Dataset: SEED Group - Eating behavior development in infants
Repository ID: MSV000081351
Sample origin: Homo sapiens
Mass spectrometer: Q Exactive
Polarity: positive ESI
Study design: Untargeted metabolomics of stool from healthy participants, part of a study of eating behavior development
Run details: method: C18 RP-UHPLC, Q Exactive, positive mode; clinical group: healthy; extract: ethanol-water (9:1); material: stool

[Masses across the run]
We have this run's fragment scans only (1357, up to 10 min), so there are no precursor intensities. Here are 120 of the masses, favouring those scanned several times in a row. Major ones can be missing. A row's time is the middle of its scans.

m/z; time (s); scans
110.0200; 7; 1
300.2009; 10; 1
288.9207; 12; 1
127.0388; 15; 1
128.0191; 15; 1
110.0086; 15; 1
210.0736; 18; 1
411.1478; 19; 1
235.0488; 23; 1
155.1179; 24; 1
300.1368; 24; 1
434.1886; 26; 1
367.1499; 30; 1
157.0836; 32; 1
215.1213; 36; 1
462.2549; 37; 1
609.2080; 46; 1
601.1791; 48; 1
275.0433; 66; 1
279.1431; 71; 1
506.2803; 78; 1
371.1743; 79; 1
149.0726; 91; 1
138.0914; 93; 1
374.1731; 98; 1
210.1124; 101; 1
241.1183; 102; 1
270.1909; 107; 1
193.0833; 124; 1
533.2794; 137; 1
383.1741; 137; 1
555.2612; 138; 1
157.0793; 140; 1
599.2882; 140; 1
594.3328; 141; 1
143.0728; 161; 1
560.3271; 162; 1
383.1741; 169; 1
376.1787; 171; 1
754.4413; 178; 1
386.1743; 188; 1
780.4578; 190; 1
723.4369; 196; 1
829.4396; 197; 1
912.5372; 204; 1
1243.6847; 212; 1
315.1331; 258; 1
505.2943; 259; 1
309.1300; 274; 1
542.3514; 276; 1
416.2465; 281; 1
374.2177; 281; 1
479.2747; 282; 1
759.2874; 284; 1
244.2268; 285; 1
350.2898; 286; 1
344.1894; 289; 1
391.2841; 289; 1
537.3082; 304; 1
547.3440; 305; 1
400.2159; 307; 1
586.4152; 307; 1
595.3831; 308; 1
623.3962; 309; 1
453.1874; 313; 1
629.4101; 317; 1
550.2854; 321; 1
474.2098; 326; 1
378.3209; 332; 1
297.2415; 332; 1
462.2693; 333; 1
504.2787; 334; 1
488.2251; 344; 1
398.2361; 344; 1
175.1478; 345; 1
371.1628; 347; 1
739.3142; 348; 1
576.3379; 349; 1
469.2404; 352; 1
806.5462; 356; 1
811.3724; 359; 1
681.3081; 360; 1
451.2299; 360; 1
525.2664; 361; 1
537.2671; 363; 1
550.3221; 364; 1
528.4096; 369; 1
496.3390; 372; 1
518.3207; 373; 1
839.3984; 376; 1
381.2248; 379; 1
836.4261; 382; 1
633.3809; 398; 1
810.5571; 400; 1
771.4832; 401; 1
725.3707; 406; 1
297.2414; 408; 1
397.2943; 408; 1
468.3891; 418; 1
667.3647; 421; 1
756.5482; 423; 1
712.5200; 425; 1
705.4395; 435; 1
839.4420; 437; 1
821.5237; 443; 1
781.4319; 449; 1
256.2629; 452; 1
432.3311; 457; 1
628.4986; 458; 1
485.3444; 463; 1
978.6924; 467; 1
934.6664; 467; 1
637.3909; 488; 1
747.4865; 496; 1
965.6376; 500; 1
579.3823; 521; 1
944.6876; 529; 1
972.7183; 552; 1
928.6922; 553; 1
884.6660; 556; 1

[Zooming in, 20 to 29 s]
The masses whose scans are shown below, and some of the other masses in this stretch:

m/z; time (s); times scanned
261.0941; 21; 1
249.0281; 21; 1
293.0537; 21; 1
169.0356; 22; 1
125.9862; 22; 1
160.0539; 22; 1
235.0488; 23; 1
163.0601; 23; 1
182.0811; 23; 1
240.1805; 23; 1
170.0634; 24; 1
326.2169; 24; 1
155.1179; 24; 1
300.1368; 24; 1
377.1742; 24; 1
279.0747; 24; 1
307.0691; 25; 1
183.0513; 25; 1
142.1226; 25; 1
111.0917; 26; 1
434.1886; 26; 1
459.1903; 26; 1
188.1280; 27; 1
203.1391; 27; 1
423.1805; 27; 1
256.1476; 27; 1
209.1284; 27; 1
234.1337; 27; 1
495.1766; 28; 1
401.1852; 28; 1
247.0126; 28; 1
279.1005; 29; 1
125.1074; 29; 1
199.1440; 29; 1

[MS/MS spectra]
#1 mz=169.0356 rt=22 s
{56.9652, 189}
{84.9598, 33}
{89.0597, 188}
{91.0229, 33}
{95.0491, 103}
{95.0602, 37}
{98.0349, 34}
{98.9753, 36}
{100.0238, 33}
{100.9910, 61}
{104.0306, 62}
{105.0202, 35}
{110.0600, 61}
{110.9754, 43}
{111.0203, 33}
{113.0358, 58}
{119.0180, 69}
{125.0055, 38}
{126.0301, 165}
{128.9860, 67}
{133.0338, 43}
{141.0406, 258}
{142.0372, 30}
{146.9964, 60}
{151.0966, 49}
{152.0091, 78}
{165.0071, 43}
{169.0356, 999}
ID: Tentatively Uric acid, O=c1[nH]c(=O)c2[nH]c(O)nc2[nH]1 (C5H4N4O3, [M+H]+).

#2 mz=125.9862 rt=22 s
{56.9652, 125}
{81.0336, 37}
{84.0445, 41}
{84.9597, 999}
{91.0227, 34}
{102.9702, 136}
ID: Probably not a sample metabolite as such: calcium adduct ion, CaC3H4NO2+. (p = 0.65)

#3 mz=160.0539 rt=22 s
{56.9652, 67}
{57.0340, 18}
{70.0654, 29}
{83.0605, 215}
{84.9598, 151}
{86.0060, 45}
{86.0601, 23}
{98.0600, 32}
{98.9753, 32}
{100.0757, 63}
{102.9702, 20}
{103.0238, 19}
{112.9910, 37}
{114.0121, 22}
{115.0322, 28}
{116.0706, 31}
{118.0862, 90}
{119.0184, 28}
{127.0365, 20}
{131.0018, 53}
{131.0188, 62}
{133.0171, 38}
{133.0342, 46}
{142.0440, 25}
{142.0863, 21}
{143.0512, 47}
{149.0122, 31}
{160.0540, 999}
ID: Losses from the precursor: H2O to 142.0440, CH3NO to 115.0322, C2H6O to 114.0121. Fragments with one fitting formula: 100.0757 C5H10NO+, 98.0600 C5H8NO+, 86.0601 C4H8NO+, 83.0605 C4H7N2+, 70.0654 C4H8N+, 57.0340 C3H5O+. Formula: undetermined. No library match.

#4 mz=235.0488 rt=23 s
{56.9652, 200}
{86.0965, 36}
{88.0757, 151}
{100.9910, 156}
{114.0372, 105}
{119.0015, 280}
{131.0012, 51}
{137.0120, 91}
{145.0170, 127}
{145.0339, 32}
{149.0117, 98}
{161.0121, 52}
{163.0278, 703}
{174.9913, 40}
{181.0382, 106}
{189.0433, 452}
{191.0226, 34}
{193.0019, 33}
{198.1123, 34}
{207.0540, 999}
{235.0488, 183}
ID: Reads as metal adduct ion. (p = 0.90)

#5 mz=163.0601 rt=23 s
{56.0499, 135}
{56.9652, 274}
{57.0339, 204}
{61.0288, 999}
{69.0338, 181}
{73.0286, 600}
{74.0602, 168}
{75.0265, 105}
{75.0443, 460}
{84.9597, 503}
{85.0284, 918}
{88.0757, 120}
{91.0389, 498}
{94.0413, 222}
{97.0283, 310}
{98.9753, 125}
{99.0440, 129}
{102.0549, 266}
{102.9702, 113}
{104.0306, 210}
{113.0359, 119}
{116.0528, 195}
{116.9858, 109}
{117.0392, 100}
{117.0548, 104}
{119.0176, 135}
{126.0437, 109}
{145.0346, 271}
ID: Composition C6H11O5+; not identified further. (p = 1.00).
Annotated peaks: 57.0339 C3H5O+ loss of C3H6O4; 61.0288 C2H5O2+ loss of C4H6O3; 69.0338 C4H5O+ loss of C2H6O4; 73.0286 C3H5O2+ loss of C3H6O3; 75.0443 C3H7O2+ loss of C3H4O3; 85.0284 C4H5O2+ loss of C2H6O3; 91.0389 C3H7O3+ loss of C3H4O2; 97.0283 C5H5O2+; 99.0440 C5H7O2+ loss of CH2O2 + H2O; 117.0548 C5H9O3+ loss of CH2O2

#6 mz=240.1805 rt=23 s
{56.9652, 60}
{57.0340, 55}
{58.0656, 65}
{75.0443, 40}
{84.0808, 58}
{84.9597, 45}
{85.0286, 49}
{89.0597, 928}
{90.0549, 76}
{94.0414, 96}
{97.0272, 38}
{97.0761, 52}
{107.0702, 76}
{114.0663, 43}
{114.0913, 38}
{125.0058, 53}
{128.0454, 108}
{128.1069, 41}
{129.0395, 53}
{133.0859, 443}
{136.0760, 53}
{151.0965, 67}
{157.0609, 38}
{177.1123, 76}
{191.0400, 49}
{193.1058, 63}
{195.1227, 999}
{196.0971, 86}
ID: Tentatively 3,6,9,12-Tetraoxatetradecan-1-ol, CCOCCOCCOCCOCCO (C10H22O5, [M+NH4]+). (p = 0.69). Class: Organooxygen compounds.
Annotated peaks: 57.0340 C3H5O+; 75.0443 C3H7O2+; 85.0286 C4H5O2+; 89.0597 C4H9O2+; 107.0702 C4H11O3+ loss of C6H15NO2; 151.0965 C6H15O4+ loss of C4H11NO; 177.1123 C8H17O4+; 195.1227 C8H19O5+ loss of C2H7N
Candidates for C10H22O5 [M+NH4]+, with the chance of each: 3,6,9,12-Tetraoxatetradecan-1-ol, CCOCCOCCOCCOCCO (0.69); none of these (0.31)

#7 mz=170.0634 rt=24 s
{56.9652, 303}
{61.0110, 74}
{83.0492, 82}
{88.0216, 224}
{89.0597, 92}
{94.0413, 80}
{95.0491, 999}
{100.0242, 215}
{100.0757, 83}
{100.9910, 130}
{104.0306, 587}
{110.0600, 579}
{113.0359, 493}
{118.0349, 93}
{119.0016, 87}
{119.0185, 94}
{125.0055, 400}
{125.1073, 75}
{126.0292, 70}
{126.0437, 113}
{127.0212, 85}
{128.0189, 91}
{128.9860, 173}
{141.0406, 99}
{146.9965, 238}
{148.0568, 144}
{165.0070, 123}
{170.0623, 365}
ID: C8H12NOS+; most likely C8H11NOS as [M+H]+. No structure assigned.

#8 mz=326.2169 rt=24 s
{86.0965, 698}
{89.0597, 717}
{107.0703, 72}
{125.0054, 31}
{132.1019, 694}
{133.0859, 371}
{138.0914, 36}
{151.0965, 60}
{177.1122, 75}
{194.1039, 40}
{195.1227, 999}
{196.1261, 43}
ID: Tentative composition C14H32NO7+. This ion alone may not settle the call. (p = 0.86).
Annotated peaks: 86.0965 C5H12N+; 89.0597 C4H9O2+; 107.0703 C4H11O3+; 132.1019 C6H14NO2+ loss of C8H18O5; 151.0965 C6H15O4+ loss of C8H17NO3; 177.1122 C8H17O4+ loss of C6H15NO3; 195.1227 C8H19O5+ loss of C6H13NO2

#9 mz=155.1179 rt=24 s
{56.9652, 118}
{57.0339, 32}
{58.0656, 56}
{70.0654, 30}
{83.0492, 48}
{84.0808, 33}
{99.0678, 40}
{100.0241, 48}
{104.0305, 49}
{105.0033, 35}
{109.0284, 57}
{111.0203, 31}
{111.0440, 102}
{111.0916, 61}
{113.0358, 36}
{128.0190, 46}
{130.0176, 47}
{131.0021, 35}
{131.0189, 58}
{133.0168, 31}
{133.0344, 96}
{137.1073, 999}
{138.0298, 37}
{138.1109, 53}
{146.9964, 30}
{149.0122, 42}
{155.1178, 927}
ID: C8H15N2O+; most likely C8H14N2O as [M+H]+. No structure assigned. (p = 0.82).
Annotated peaks: 58.0656 C3H8N+ loss of C5H7NO; 83.0492 C5H7O+ loss of C3H8N2; 111.0916 C6H11N2+ loss of C2H4O; 137.1073 C8H13N2+ loss of H2O; 155.1178 C8H15N2O+ (precursor)
Candidates for C8H14N2O [M+H]+, with the chance of each: (2-butyl-1H-imidazol-5-yl)methanol, CCCCc1ncc(CO)[nH]1 (0.14); ON=C1CCCN2CCCC12 (0.03); none of these (0.83)

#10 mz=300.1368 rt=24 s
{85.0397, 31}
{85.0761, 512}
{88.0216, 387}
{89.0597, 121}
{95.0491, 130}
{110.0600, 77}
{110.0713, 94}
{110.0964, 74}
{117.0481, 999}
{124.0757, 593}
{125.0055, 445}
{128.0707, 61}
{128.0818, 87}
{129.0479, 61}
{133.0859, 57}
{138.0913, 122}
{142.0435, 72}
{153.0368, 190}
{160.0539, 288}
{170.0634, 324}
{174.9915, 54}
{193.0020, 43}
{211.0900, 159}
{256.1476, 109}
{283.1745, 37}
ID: C13H22N3O3S+; most likely C13H21N3O3S as [M+H]+. No structure assigned. (p = 0.85).
Annotated peaks: 85.0761 C4H9N2+; 88.0216 C3H6NS+; 95.0491 C6H7O+; 110.0600 C6H8NO+ loss of C7H14N2O2S; 110.0713 C5H8N3+ loss of C8H14O3S; 110.0964 C7H12N+ loss of C6H10N2O3S; 117.0481 C4H9N2S+ loss of C9H13NO3; 124.0757 C7H10NO+ loss of C6H12N2O2S; 125.0055 C6H5OS+ loss of C7H17N3O2; 128.0707 C6H10NO2+ loss of C7H12N2OS; 128.0818 C5H10N3O+ loss of C8H12O2S; 129.0479 C5H9N2S+ loss of C8H13NO3; 138.0913 C8H12NO+ loss of C5H10N2O2S; 142.0435 C5H8N3S+ loss of C8H14O3; 153.0368 C8H9OS+ loss of C5H13N3O2; 160.0539 C5H10N3OS+ loss of C8H12O2; 170.0634 C8H12NOS+ loss of C5H10N2O2; 211.0900 C10H15N2OS+ loss of C3H7NO2; 256.1476 C12H22N3OS+ loss of CO2

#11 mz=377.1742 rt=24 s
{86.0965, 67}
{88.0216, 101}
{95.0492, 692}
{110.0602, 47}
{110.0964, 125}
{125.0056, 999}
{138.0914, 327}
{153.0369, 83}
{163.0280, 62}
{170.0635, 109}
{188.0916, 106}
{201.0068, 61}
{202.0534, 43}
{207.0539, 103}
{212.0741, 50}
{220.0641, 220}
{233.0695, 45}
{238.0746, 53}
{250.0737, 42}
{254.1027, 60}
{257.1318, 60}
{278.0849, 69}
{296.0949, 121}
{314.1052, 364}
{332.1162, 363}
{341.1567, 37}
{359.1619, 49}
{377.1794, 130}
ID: Losses from the precursor: C2H7N to 332.1162. Tentative formulas, best first: C16H29N2O6S+, score 0.55. If right, neutral C16H28N2O6S, [M+H]+. If C16H29N2O6S+: assigned ions: 359.1619 C16H27N2O5S+, 332.1162 C14H22NO6S+, 314.1052 C14H20NO5S+, 296.0949 C14H18NO4S+, 278.0849 C14H16NO3S+, 257.1318 C12H21N2O2S+, 254.1027 C12H16NO5+, 250.0737 C9H16NO5S+, 238.0746 C8H16NO5S+, 220.0641 C8H14NO4S+, 212.0741 C10H14NO2S+, 202.0534 C8H12NO3S+, 188.0916 C8H14NO4+, 170.0635 C8H12NOS+, 153.0369 C8H9OS+, 138.0914 C8H12NO+, 125.0056 C6H5OS+, 110.0964 C7H12N+, 110.0602 C6H8NO+, 95.0492 C6H7O+, 88.0216 C3H6NS+, 86.0965 C5H12N+. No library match.

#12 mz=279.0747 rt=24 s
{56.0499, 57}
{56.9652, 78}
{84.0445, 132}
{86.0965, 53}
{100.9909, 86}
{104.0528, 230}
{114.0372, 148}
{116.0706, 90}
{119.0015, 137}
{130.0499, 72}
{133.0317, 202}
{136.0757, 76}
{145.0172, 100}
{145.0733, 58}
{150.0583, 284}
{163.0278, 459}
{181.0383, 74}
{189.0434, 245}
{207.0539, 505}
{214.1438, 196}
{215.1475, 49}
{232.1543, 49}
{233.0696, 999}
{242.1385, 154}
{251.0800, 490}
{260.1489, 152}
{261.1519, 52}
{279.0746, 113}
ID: Losses from the precursor: CO to 251.0800, CH2O2 to 233.0696. Fragments with one fitting formula: 136.0757 C8H10NO+, 130.0499 C5H8NO3+, 116.0706 C5H10NO2+, 86.0965 C5H12N+, 84.0445 C4H6NO+, 56.0499 C3H6N+. Formula: undetermined. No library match.

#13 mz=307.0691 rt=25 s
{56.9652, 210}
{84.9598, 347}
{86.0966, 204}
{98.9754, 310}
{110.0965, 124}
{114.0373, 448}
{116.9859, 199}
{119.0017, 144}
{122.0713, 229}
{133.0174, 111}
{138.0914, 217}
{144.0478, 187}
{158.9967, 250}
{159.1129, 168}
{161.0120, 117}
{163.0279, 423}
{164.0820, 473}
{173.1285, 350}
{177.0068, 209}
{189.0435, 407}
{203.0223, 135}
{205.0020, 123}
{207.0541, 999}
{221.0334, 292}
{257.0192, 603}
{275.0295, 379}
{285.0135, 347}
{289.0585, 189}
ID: Losses from the precursor: H2O to 289.0585, C6H10O4 to 161.0120. Fragments with one fitting formula: 159.1129 C7H15N2O2+, 138.0914 C8H12NO+, 110.0965 C7H12N+, 86.0966 C5H12N+. Often a marker: 86.0966 (leucine or isoleucine immonium); isomers are possible. Formula: undetermined. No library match.

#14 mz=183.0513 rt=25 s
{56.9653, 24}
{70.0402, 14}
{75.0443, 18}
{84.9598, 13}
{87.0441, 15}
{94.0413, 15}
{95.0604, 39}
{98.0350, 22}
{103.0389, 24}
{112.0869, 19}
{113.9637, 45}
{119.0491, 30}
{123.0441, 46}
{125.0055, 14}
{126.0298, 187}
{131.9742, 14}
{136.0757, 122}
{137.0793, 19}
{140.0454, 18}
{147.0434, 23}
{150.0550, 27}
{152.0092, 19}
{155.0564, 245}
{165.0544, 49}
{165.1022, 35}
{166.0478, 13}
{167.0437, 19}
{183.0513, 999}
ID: C6H7N4O3+; most likely C6H6N4O3 as [M+H]+. No structure assigned. (p = 0.96).
Annotated peaks: 87.0441 C4H7O2+ loss of C2N4O; 95.0604 C5H7N2+ loss of CN2O3; 98.0350 C3H4N3O+ loss of C3H3NO2; 126.0298 C4H4N3O2+ loss of C2H3NO; 140.0454 C5H6N3O2+ loss of HNCO; 155.0564 C5H7N4O2+ loss of CO; 183.0513 C6H7N4O3+ (precursor)
Candidates for C6H6N4O3 [M+H]+, with the chance of each: 1-methyluric acid, Cn1c(=O)[nH]c2[nH]c(=O)[nH]c2c1=O (0.26); CN1C(=O)NC(=N)C(=NC=O)C1=O (0.04); none of these (0.70)

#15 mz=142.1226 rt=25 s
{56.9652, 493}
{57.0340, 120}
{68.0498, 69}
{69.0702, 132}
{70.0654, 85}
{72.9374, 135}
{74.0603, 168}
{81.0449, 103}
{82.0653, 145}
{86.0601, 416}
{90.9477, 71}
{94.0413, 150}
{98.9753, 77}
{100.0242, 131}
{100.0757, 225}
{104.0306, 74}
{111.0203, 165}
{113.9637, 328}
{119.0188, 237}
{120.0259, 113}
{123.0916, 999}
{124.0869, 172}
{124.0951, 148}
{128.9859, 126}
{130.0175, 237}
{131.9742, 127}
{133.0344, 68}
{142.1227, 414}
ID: C8H16NO+; most likely C8H15NO as [M+H]+. No structure assigned. Much of the strong signal is not assigned to this ion.

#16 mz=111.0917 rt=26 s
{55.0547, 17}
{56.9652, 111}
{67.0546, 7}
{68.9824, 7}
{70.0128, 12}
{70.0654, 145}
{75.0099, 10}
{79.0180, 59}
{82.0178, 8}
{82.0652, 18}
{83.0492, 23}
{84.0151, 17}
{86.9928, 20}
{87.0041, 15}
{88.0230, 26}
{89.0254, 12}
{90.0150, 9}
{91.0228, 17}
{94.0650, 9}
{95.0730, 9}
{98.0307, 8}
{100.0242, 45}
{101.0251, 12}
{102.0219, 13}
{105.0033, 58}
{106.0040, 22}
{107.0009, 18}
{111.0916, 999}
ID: Tentative composition C6H11N2+.

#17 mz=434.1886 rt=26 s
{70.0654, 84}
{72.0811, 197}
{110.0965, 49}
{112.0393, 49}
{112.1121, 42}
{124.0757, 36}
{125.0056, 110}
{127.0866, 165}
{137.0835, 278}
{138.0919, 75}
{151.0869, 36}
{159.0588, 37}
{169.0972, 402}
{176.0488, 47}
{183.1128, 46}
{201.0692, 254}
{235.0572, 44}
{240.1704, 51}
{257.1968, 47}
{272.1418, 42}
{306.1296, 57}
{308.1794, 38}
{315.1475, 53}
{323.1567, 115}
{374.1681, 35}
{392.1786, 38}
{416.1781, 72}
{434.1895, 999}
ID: C17H32N5O4S2+; most likely C17H31N5O4S2 as [M+H]+. No structure assigned. (p = 0.84). Class: Carboxylic acids and derivatives.
Annotated peaks: 70.0654 C4H8N+; 72.0811 C4H10N+; 110.0965 C7H12N+; 112.0393 C5H6NO2+; 112.1121 C7H14N+; 124.0757 C7H10NO+; 125.0056 C6H5OS+; 127.0866 C6H11N2O+; 137.0835 C8H11NO+•; 138.0919 C8H12NO+; 151.0869 C8H11N2O+; 159.0588 C6H11N2OS+; 169.0972 C8H13N2O2+; 183.1128 C9H15N2O2+; 240.1704 C12H22N3O2+ loss of C5H10N2O2S2; 257.1968 C12H25N4O2+ loss of C5H7NO2S2; 272.1418 C12H22N3O2S+ loss of C5H10N2O2S; 306.1296 C12H24N3O2S2+ loss of C5H8N2O2; 308.1794 C16H26N3OS+ loss of CH6N2O3S; 315.1475 C13H23N4O3S+ loss of C4H9NOS; 323.1567 C12H27N4O2S2+ loss of C5H5NO2; 374.1681 C15H28N5O2S2+ loss of C2H4O2; 392.1786 C15H30N5O3S2+ loss of C2H2O; 416.1781 C17H30N5O3S2+ loss of H2O; 434.1895 C17H32N5O4S2+ (precursor)

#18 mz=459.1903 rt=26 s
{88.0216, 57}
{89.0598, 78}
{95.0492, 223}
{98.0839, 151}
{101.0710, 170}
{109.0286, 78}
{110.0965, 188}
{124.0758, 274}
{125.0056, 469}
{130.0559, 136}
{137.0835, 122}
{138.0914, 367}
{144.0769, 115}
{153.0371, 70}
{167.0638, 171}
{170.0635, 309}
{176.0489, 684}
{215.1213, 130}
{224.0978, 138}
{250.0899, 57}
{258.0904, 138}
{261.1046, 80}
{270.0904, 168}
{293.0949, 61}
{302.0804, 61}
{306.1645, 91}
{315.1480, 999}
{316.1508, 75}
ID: Fragments with one fitting formula: 138.0914 C8H12NO+, 124.0758 C7H10NO+, 110.0965 C7H12N+, 109.0286 C6H5O2+, 101.0710 C4H9N2O+, 95.0492 C6H7O+, 89.0598 C4H9O2+. Tentative formulas, best first: C19H31N4O7S+, score 0.09. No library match.

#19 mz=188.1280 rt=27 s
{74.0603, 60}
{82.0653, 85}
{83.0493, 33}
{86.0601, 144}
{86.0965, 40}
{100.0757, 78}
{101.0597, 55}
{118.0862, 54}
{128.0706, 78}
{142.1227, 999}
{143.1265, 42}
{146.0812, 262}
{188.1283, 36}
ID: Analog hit: N-Methylisoleucine | CCC(C)C(NC)C(=O)O | [M+H]+ | delta +42.0106 | +C2H2O. 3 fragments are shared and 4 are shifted. So [M+H]+ of C9H17NO3. Treat the relationship as a lead only.
Annotated peaks: 82.0653 C5H8N+ loss of C4H10O3; 83.0493 C5H7O+ loss of C4H11NO2; 86.0601 C4H8NO+ loss of C5H10O2; 100.0757 C5H10NO+ loss of C4H8O2; 142.1227 C8H16NO+ loss of CH2O2; 188.1283 C9H18NO3+ (precursor)

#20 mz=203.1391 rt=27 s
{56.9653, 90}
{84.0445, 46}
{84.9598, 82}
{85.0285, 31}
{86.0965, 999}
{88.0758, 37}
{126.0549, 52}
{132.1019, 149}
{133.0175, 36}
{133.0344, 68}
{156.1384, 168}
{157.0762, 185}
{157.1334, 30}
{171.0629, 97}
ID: C9H19N2O3+; most likely C9H18N2O3 as [M+H]+. No structure assigned. (p = 0.82). Class: Carboxylic acids and derivatives.
Annotated peaks: 84.0445 C4H6NO+ loss of C5H13NO2; 86.0965 C5H12N+ loss of C4H7NO3; 126.0549 C6H8NO2+; 132.1019 C6H14NO2+ loss of C3H5NO
Candidates for C9H18N2O3 [M+H]+, with the chance of each: Leu-ala, CC(C)CC(N)C(=O)NC(C)C(=O)O (0.10); Ala-Ile, CCC(C)C(NC(=O)C(C)N)C(=O)O (0.07); Ala-Leu, CC(C)CC(NC(=O)C(C)N)C(=O)O (0.05); none of these (0.78)

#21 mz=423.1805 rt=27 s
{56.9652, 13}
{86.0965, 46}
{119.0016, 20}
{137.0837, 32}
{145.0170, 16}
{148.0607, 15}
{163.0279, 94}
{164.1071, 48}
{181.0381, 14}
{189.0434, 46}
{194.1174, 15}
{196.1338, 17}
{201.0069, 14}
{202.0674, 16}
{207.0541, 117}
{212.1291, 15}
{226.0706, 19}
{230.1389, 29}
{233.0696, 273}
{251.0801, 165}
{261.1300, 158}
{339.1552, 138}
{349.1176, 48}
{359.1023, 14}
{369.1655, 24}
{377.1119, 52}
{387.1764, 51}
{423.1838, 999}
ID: Fragments with one fitting formula: 164.1071 C10H14NO+, 86.0965 C5H12N+. Often a marker: 86.0965 (leucine or isoleucine immonium); isomers are possible. Formula: undetermined. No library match.

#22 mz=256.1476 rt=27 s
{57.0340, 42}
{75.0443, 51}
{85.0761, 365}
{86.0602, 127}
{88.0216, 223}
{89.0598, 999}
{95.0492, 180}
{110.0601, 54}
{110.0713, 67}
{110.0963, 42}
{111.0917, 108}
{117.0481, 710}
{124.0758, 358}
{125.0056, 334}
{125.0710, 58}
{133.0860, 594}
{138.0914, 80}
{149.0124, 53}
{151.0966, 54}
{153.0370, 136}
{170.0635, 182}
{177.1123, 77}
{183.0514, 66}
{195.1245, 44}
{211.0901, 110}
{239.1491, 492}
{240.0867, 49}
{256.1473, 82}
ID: C12H22N3OS+; most likely C12H21N3OS as [M+H]+. No structure assigned. This scan alone may not settle the call. (p = 0.85).
Annotated peaks: 57.0340 C3H5O+ loss of C9H17N3S; 85.0761 C4H9N2+ loss of C8H13NOS; 86.0602 C4H8NO+ loss of C8H14N2S; 88.0216 C3H6NS+ loss of C9H16N2O; 95.0492 C6H7O+ loss of C6H15N3S; 110.0601 C6H8NO+ loss of C6H14N2S; 110.0713 C5H8N3+ loss of C7H14OS; 110.0963 C7H12N+ loss of C5H10N2OS; 111.0917 C6H11N2+ loss of C6H11NOS; 117.0481 C4H9N2S+ loss of C8H13NO; 124.0758 C7H10NO+ loss of C5H12N2S; 125.0056 C6H5OS+ loss of C6H17N3; 125.0710 C6H9N2O+ loss of C6H13NS; 138.0914 C8H12NO+ loss of C4H10N2S; 153.0370 C8H9OS+ loss of C4H13N3; 170.0635 C8H12NOS+ loss of C4H10N2; 211.0901 C10H15N2OS+ loss of C2H7N; 256.1473 C12H22N3OS+ (precursor)

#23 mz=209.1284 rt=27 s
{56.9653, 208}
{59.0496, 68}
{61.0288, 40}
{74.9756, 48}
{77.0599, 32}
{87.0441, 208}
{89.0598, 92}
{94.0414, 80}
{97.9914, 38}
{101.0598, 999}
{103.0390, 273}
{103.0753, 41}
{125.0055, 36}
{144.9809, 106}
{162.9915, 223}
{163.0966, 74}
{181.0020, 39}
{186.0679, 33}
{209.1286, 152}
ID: Tentative composition C11H17N2O2+. (p = 0.58).
Annotated peaks: 59.0496 C3H7O+ loss of C8H10N2O; 61.0288 C2H5O2+ loss of C9H12N2; 87.0441 C4H7O2+ loss of C7H10N2; 101.0598 C5H9O2+ loss of C6H8N2; 103.0753 C5H11O2+ loss of C6H6N2; 209.1286 C11H17N2O2+ (precursor)

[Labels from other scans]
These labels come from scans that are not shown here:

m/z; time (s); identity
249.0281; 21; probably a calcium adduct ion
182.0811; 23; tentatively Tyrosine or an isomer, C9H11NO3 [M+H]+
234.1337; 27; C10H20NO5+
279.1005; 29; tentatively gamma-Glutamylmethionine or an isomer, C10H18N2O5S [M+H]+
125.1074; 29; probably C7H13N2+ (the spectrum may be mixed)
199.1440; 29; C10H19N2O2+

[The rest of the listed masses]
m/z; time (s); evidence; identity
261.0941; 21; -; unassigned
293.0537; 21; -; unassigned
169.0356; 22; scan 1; tentatively Uric acid, C5H4N4O3 [M+H]+
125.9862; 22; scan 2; probably a calcium adduct ion
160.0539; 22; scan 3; unassigned
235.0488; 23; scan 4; probably a metal adduct ion
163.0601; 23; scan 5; C6H11O5+
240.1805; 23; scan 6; tentatively 3,6,9,12-Tetraoxatetradecan-1-ol, C10H22O5 [M+NH4]+, usually a lab contaminant
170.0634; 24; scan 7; probably C8H11NOS [M+H]+
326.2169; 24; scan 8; tentatively C14H32NO7+
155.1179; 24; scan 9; probably C8H14N2O [M+H]+
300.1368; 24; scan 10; probably C13H21N3O3S [M+H]+
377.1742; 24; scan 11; unassigned
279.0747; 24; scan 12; unassigned
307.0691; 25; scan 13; unassigned
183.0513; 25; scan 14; probably C6H6N4O3 [M+H]+
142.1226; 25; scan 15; probably C8H15NO [M+H]+ (the spectrum may be mixed)
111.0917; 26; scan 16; tentatively C6H11N2+
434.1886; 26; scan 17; probably C17H31N5O4S2 [M+H]+
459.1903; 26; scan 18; unassigned
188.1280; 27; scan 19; probably C9H17NO3 [M+H]+
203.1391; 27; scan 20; probably C9H18N2O3 [M+H]+
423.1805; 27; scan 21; unassigned
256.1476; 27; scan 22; probably C12H21N3OS [M+H]+
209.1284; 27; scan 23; tentatively C11H17N2O2+
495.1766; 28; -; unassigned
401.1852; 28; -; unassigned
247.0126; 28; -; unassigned